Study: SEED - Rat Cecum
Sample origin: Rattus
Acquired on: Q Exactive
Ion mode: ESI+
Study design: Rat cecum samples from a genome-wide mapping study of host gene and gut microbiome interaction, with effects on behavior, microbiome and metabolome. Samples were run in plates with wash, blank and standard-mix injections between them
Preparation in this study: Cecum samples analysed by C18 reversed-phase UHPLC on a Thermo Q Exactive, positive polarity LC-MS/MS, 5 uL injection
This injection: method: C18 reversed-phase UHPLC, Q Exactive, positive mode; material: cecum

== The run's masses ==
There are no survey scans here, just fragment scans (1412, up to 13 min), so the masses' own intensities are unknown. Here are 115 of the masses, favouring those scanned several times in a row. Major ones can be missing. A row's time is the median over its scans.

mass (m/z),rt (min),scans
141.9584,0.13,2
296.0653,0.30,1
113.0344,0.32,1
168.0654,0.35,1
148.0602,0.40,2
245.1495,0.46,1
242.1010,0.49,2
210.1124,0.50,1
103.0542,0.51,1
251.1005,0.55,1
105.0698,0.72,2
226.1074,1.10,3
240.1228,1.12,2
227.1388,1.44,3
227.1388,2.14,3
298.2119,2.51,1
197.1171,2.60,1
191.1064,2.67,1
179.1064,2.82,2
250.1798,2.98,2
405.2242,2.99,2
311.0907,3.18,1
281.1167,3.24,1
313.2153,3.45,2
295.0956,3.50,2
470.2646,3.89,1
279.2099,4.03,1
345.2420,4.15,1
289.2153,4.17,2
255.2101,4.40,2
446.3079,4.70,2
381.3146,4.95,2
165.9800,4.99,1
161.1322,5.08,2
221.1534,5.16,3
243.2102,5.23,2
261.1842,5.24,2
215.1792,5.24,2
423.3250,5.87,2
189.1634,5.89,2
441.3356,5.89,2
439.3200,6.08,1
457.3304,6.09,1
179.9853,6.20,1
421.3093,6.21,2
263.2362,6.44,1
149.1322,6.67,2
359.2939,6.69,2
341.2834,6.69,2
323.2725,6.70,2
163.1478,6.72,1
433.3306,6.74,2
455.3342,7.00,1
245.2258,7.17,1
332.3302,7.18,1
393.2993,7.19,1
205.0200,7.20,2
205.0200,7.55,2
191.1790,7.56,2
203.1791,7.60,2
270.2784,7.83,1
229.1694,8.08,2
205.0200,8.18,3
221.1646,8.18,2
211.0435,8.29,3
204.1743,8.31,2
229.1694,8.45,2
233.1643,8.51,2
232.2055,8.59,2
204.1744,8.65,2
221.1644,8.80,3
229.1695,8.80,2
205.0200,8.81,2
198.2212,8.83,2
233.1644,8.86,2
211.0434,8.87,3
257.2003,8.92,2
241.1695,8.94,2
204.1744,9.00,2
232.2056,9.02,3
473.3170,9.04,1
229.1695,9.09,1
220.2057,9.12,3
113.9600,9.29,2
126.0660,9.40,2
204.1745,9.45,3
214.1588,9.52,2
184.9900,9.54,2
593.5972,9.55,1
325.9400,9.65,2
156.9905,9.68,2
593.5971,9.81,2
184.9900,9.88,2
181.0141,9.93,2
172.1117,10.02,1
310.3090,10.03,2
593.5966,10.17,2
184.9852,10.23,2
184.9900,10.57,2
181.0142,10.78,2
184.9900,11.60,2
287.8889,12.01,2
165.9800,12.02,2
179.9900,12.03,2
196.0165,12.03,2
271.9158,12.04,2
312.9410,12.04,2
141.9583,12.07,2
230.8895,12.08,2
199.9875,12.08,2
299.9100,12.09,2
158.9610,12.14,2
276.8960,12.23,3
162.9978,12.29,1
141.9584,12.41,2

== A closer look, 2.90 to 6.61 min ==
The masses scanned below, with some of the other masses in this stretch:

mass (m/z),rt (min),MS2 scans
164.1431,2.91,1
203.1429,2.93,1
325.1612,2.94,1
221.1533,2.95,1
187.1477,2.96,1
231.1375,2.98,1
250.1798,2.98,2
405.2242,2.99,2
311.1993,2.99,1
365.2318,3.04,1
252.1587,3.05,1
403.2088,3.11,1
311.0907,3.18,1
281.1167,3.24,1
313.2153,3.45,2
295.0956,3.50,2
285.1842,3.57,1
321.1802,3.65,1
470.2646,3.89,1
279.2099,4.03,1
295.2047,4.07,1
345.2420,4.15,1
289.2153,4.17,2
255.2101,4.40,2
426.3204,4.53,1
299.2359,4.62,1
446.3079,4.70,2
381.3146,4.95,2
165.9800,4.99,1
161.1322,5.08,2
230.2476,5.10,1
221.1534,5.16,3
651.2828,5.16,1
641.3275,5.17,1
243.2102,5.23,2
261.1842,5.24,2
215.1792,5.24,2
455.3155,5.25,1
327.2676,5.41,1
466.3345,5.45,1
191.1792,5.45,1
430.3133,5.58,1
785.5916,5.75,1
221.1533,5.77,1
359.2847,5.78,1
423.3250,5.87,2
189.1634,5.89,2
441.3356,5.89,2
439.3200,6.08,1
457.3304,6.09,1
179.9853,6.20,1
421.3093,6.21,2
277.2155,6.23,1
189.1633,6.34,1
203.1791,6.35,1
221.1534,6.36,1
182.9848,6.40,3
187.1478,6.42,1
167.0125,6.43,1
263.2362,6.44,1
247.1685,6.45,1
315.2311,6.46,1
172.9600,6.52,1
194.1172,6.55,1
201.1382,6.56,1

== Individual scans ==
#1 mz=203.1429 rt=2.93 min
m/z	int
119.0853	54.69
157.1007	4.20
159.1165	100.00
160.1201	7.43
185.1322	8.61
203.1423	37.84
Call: The ion is C14H19O+. May be an in-source fragment.
Peak assignments: 203.1423: C14H19O+ (precursor); 185.1322: C14H17+; 159.1165: C12H15+; 157.1007: C12H13+; 119.0853: C9H11+

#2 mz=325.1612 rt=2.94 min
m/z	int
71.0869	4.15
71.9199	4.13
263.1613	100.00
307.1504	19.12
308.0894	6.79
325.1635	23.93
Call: The ion is C15H26NaO6+.
Peak assignments: 325.1635: C15H26NaO6+ (precursor); 307.1504: C15H24NaO5+; 263.1613: C14H24NaO3+

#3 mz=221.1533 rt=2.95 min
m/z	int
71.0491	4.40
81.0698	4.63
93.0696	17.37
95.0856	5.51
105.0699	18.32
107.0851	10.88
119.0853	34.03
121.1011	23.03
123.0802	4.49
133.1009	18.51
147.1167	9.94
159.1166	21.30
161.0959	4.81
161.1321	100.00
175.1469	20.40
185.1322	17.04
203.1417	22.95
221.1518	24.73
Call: Likely formula C14H20O2 ([M+H]+, ion C14H21O2+).
Peak assignments: 221.1518: C14H21O2+ (precursor); 185.1322: C14H17+; 175.1469: C13H19+; 161.1321: C12H17+; 161.0959: C11H13O+; 159.1166: C12H15+; 147.1167: C11H15+; 133.1009: C10H13+; 123.0802: C8H11O+; 121.1011: C9H13+; 119.0853: C9H11+; 107.0851: C8H11+; 105.0699: C8H9+; 95.0856: C7H11+; 93.0696: C7H9+; 81.0698: C6H9+; 71.0491: C4H7O+

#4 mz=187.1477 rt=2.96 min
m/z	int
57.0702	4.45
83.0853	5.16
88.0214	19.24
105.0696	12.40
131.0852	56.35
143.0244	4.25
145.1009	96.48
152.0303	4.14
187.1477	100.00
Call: The ion is C14H19+.
Peak assignments: 187.1477: C14H19+ (precursor); 145.1009: C11H13+; 131.0852: C10H11+; 105.0696: C8H9+; 83.0853: C6H11+; 57.0702: C4H9+

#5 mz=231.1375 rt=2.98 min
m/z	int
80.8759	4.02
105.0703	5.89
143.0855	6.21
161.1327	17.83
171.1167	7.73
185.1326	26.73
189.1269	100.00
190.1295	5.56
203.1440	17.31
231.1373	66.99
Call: The ion is C15H19O2+.
Peak assignments: 231.1373: C15H19O2+ (precursor); 189.1269: C13H17O+; 185.1326: C14H17+; 171.1167: C13H15+; 161.1327: C12H17+; 143.0855: C11H11+; 105.0703: C8H9+

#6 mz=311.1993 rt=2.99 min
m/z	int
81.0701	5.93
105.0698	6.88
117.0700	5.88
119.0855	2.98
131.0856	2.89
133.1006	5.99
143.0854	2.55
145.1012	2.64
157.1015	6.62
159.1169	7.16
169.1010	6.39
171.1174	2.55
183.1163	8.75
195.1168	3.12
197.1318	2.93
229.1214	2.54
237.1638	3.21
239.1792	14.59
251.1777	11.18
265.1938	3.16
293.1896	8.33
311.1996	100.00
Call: The ion is C21H27O2+.
Peak assignments: 311.1996: C21H27O2+ (precursor); 293.1896: C21H25O+; 265.1938: C20H25+; 239.1792: C18H23+; 237.1638: C18H21+; 229.1214: C15H17O2+; 197.1318: C15H17+; 195.1168: C15H15+; 183.1163: C14H15+; 171.1174: C13H15+; 169.1010: C13H13+; 159.1169: C12H15+; 157.1015: C12H13+; 145.1012: C11H13+; 143.0854: C11H11+; 133.1006: C10H13+; 131.0856: C10H11+; 119.0855: C9H11+; 117.0700: C9H9+; 105.0698: C8H9+; 81.0701: C6H9+

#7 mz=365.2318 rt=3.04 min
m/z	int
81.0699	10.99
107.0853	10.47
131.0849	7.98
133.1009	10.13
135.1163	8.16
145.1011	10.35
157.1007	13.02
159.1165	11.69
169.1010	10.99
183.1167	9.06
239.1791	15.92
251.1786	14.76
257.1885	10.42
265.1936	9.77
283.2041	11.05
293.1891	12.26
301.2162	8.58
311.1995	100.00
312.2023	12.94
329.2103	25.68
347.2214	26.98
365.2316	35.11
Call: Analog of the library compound (CC(CCC(=O)O)C1CCC2C3C(=O)C(O)C4CC(O)CCC4(C)C3CCC12C); mass difference -42.0470, -C3H6. (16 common, 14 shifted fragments) Likely C21H32O5, observed as [M+H]+. The scaffold is a hypothesis.
Peak assignments: 365.2316: C21H33O5+ (precursor); 347.2214: C21H31O4+; 329.2103: C21H29O3+; 311.1995: C21H27O2+; 301.2162: C20H29O2+; 293.1891: C21H25O+; 265.1936: C20H25+; 251.1786: C19H23+; 239.1791: C18H23+; 183.1167: C14H15+; 169.1010: C13H13+; 159.1165: C12H15+; 157.1007: C12H13+; 145.1011: C11H13+; 135.1163: C10H15+; 133.1009: C10H13+; 131.0849: C10H11+; 107.0853: C8H11+; 81.0699: C6H9+

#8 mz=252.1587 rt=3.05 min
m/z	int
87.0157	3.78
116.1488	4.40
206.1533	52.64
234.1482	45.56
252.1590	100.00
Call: The ion is C14H22NO3+.
Possible structures for C14H21NO3 [M+H]+ (probability): 0.08 CCN1C(=O)C2C3CC4C(OC1(C(C)C)C42)C3O; 0.06 5-octyl-1-oxidopyridin-1-ium-2-carboxylic acid, CCCCCCCCc1ccc(C(=O)O)[n+]([O-])c1; 0.04 CCCCN1CCC2C=CCC(C(=O)O)C2C1=O; 0.82 something else
Peak assignments: 252.1590: C14H22NO3+ (precursor); 234.1482: C14H20NO2+; 206.1533: C13H20NO+

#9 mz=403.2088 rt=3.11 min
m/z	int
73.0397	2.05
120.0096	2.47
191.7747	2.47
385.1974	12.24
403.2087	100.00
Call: The ion is C21H32NaO6+.
Peak assignments: 403.2087: C21H32NaO6+ (precursor); 385.1974: C21H30NaO5+

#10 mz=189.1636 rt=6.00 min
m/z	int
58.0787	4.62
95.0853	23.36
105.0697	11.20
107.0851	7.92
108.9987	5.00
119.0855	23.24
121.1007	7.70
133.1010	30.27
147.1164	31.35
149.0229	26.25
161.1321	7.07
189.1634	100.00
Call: The ion is C14H21+.
Peak assignments: 189.1634: C14H21+ (precursor); 161.1321: C12H17+; 147.1164: C11H15+; 133.1010: C10H13+; 121.1007: C9H13+; 119.0855: C9H11+; 107.0851: C8H11+; 105.0697: C8H9+; 95.0853: C7H11+

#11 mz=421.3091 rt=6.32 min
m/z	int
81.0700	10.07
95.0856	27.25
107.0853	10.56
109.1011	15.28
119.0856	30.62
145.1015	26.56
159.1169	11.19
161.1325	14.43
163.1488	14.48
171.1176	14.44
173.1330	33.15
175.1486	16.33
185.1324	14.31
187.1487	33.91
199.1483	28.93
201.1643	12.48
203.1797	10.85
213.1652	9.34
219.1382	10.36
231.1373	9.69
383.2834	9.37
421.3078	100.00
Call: The ion is C29H41O2+.
Peak assignments: 421.3078: C29H41O2+ (precursor); 231.1373: C15H19O2+; 219.1382: C14H19O2+; 203.1797: C15H23+; 201.1643: C15H21+; 199.1483: C15H19+; 187.1487: C14H19+; 185.1324: C14H17+; 175.1486: C13H19+; 173.1330: C13H17+; 171.1176: C13H15+; 163.1488: C12H19+; 161.1325: C12H17+; 159.1169: C12H15+; 145.1015: C11H13+; 119.0856: C9H11+; 109.1011: C8H13+; 107.0853: C8H11+; 95.0856: C7H11+; 81.0700: C6H9+

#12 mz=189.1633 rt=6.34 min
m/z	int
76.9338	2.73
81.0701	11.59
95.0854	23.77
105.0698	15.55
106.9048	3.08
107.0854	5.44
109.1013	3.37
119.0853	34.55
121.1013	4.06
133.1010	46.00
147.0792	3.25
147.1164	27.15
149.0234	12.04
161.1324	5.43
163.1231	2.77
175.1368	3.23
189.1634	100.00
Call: The ion is C14H21+.
Peak assignments: 189.1634: C14H21+ (precursor); 161.1324: C12H17+; 147.1164: C11H15+; 133.1010: C10H13+; 121.1013: C9H13+; 119.0853: C9H11+; 109.1013: C8H13+; 107.0854: C8H11+; 105.0698: C8H9+; 95.0854: C7H11+; 81.0701: C6H9+

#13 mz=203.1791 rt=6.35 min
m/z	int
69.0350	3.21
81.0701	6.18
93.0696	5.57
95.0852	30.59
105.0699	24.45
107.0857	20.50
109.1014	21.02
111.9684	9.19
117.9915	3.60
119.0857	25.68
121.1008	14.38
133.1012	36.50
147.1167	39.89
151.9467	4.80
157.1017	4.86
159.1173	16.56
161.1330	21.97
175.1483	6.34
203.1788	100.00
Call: The ion is C15H23+.
Peak assignments: 203.1788: C15H23+ (precursor); 175.1483: C13H19+; 161.1330: C12H17+; 159.1173: C12H15+; 147.1167: C11H15+; 133.1012: C10H13+; 121.1008: C9H13+; 119.0857: C9H11+; 109.1014: C8H13+; 107.0857: C8H11+; 105.0699: C8H9+; 95.0852: C7H11+; 93.0696: C7H9+; 81.0701: C6H9+

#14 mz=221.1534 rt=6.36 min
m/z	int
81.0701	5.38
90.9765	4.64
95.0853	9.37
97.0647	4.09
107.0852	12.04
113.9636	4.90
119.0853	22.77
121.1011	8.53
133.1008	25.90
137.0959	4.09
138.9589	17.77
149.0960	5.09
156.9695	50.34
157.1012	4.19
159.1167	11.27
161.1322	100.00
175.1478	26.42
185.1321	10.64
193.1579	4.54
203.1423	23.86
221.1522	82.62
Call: The ion is C14H21O2+.
Peak assignments: 221.1522: C14H21O2+ (precursor); 203.1423: C14H19O+; 193.1579: C13H21O+; 185.1321: C14H17+; 175.1478: C13H19+; 161.1322: C12H17+; 159.1167: C12H15+; 157.1012: C12H13+; 149.0960: C10H13O+; 137.0959: C9H13O+; 133.1008: C10H13+; 121.1011: C9H13+; 119.0853: C9H11+; 107.0852: C8H11+; 97.0647: C6H9O+; 95.0853: C7H11+; 81.0701: C6H9+

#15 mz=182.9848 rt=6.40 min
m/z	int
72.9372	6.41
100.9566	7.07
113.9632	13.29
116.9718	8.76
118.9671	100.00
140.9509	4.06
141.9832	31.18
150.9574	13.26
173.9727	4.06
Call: Likely inorganic or metal-containing ion.

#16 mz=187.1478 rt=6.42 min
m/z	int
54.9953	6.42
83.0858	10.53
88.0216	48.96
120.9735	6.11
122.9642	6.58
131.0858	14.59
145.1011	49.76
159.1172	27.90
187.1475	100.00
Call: The ion is C14H19+.
Peak assignments: 187.1475: C14H19+ (precursor); 159.1172: C12H15+; 145.1011: C11H13+; 131.0858: C10H11+; 83.0858: C6H11+

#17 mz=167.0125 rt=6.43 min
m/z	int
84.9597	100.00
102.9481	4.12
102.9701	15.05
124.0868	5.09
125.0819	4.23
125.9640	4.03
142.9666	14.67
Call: Likely inorganic or metal-containing ion.

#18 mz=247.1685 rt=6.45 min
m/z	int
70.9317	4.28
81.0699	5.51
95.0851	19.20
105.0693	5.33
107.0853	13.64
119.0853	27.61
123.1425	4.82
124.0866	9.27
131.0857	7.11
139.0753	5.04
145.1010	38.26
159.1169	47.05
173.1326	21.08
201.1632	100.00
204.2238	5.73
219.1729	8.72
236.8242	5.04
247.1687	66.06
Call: The ion is C16H23O2+.
Possible structures for C16H22O2 [M+H]+ (probability): 0.19 C=C1CCCC2(C)CC3OC(=O)C4(CC4)C3CC12; 0.03 CC1=C2C3OC(=O)C(C)(C)C3CCC2(C)C=CC1; 0.78 something else
Peak assignments: 247.1687: C16H23O2+ (precursor); 201.1632: C15H21+; 173.1326: C13H17+; 159.1169: C12H15+; 145.1010: C11H13+; 139.0753: C8H11O2+; 131.0857: C10H11+; 119.0853: C9H11+; 107.0853: C8H11+; 105.0693: C8H9+; 95.0851: C7H11+; 81.0699: C6H9+

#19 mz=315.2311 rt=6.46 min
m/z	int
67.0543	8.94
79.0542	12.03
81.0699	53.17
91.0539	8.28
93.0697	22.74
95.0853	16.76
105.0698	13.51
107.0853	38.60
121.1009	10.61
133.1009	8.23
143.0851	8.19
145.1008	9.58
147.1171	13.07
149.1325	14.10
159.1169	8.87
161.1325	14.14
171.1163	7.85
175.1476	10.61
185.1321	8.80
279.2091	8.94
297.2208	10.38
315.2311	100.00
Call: The ion is C21H31O2+. Class: Steroids and steroid derivatives.
Peak assignments: 315.2311: C21H31O2+ (precursor); 297.2208: C21H29O+; 279.2091: C21H27+; 185.1321: C14H17+; 175.1476: C13H19+; 171.1163: C13H15+; 161.1325: C12H17+; 159.1169: C12H15+; 149.1325: C11H17+; 147.1171: C11H15+; 145.1008: C11H13+; 143.0851: C11H11+; 133.1009: C10H13+; 121.1009: C9H13+; 107.0853: C8H11+; 105.0698: C8H9+; 95.0853: C7H11+; 93.0697: C7H9+; 91.0539: C7H7+; 81.0699: C6H9+; 79.0542: C6H7+; 67.0543: C5H7+

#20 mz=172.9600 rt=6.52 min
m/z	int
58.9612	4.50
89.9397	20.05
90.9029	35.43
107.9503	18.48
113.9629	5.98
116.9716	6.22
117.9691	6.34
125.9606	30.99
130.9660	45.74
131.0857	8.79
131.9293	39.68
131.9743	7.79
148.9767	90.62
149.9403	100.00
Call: Likely inorganic or metal-containing ion.

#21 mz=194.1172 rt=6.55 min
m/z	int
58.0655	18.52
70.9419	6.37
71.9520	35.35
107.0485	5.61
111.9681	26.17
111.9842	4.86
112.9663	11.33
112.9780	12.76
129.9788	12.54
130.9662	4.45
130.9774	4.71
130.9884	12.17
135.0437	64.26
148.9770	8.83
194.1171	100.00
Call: Likely formula C11H16NO2 ([M]+, ion C11H16NO2+).

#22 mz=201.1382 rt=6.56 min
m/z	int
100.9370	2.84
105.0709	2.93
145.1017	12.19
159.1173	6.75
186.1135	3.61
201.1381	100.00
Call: Likely formula C13H16N2 ([M+H]+, ion C13H17N2+).
Peak assignments: 201.1381: C13H17N2+ (precursor); 159.1173: C12H15+; 145.1017: C11H13+

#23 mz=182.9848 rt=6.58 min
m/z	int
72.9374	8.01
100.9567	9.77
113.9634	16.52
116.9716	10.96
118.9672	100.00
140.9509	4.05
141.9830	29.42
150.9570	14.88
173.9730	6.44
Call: Likely inorganic or metal-containing ion.

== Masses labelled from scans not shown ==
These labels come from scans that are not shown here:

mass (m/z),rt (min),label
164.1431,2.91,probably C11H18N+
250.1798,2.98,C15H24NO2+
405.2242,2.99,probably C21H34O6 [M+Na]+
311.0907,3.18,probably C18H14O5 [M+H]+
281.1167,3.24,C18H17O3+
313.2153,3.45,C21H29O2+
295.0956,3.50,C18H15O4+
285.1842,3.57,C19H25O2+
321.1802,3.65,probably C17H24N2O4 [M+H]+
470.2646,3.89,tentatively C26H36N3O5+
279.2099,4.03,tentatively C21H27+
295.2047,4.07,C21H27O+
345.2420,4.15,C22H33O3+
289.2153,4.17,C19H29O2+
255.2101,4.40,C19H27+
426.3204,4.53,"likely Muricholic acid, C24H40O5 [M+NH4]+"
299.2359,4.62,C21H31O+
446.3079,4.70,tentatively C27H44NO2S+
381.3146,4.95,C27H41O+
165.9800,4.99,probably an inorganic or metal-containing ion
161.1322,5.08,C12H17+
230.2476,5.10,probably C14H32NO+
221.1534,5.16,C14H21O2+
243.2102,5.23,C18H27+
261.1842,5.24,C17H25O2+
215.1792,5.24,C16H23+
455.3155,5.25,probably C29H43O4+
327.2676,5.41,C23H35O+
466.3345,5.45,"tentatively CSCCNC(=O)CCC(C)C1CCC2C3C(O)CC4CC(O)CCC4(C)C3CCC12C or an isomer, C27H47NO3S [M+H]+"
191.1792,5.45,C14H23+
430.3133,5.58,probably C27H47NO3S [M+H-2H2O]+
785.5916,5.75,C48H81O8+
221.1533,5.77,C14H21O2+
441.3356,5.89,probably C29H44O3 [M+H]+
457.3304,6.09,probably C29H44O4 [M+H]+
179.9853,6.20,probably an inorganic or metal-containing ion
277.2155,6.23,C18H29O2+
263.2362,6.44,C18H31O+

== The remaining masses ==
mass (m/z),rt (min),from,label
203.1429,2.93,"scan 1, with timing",probably [M+H-H2O]+ of the molecule that gives 221.1533 (C14H20O2)
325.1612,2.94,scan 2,C15H26NaO6+
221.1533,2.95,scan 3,probably C14H20O2 [M+H]+
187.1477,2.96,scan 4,C14H19+
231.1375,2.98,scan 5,C15H19O2+
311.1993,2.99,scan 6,C21H27O2+
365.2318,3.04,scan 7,probably C21H32O5 [M+H]+
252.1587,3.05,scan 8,C14H22NO3+
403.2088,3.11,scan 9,C21H32NaO6+
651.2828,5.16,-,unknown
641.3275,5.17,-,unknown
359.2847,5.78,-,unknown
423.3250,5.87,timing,probably [M+H-H2O]+ of the molecule that gives 441.3356 (C29H44O3)
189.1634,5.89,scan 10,C14H21+
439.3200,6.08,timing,probably [M+H-H2O]+ of the molecule that gives 457.3304 (C29H44O4)
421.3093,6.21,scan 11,C29H41O2+
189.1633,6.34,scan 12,C14H21+
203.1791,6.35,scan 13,C15H23+
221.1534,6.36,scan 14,C14H21O2+
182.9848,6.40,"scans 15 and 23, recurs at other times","probably an inorganic or metal-containing ion (perhaps background, or a peak's tail)"
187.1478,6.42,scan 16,C14H19+
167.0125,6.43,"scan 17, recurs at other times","probably an inorganic or metal-containing ion (perhaps background, or a peak's tail)"
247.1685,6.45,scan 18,C16H23O2+
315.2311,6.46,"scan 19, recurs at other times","C21H31O2+ (perhaps background, or a peak's tail)"
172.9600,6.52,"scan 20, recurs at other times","probably an inorganic or metal-containing ion (perhaps background, or a peak's tail)"
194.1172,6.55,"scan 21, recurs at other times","probably C11H16NO2 [M]+ (perhaps background, or a peak's tail)"
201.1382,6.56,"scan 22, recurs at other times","probably C13H16N2 [M+H]+ (perhaps background, or a peak's tail)"

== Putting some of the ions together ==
- At 2.95 min, 2 masses probably come from one molecule, C14H20O2: 221.1533 [M+H]+ and 203.1429 [M+H-H2O]+.
- At 5.89 min, 2 masses probably come from one molecule, C29H44O3: 441.3356 [M+H]+ and 423.3250 [M+H-H2O]+.
- At 6.09 min, 2 masses probably come from one molecule, C29H44O4: 457.3304 [M+H]+ and 439.3200 [M+H-H2O]+.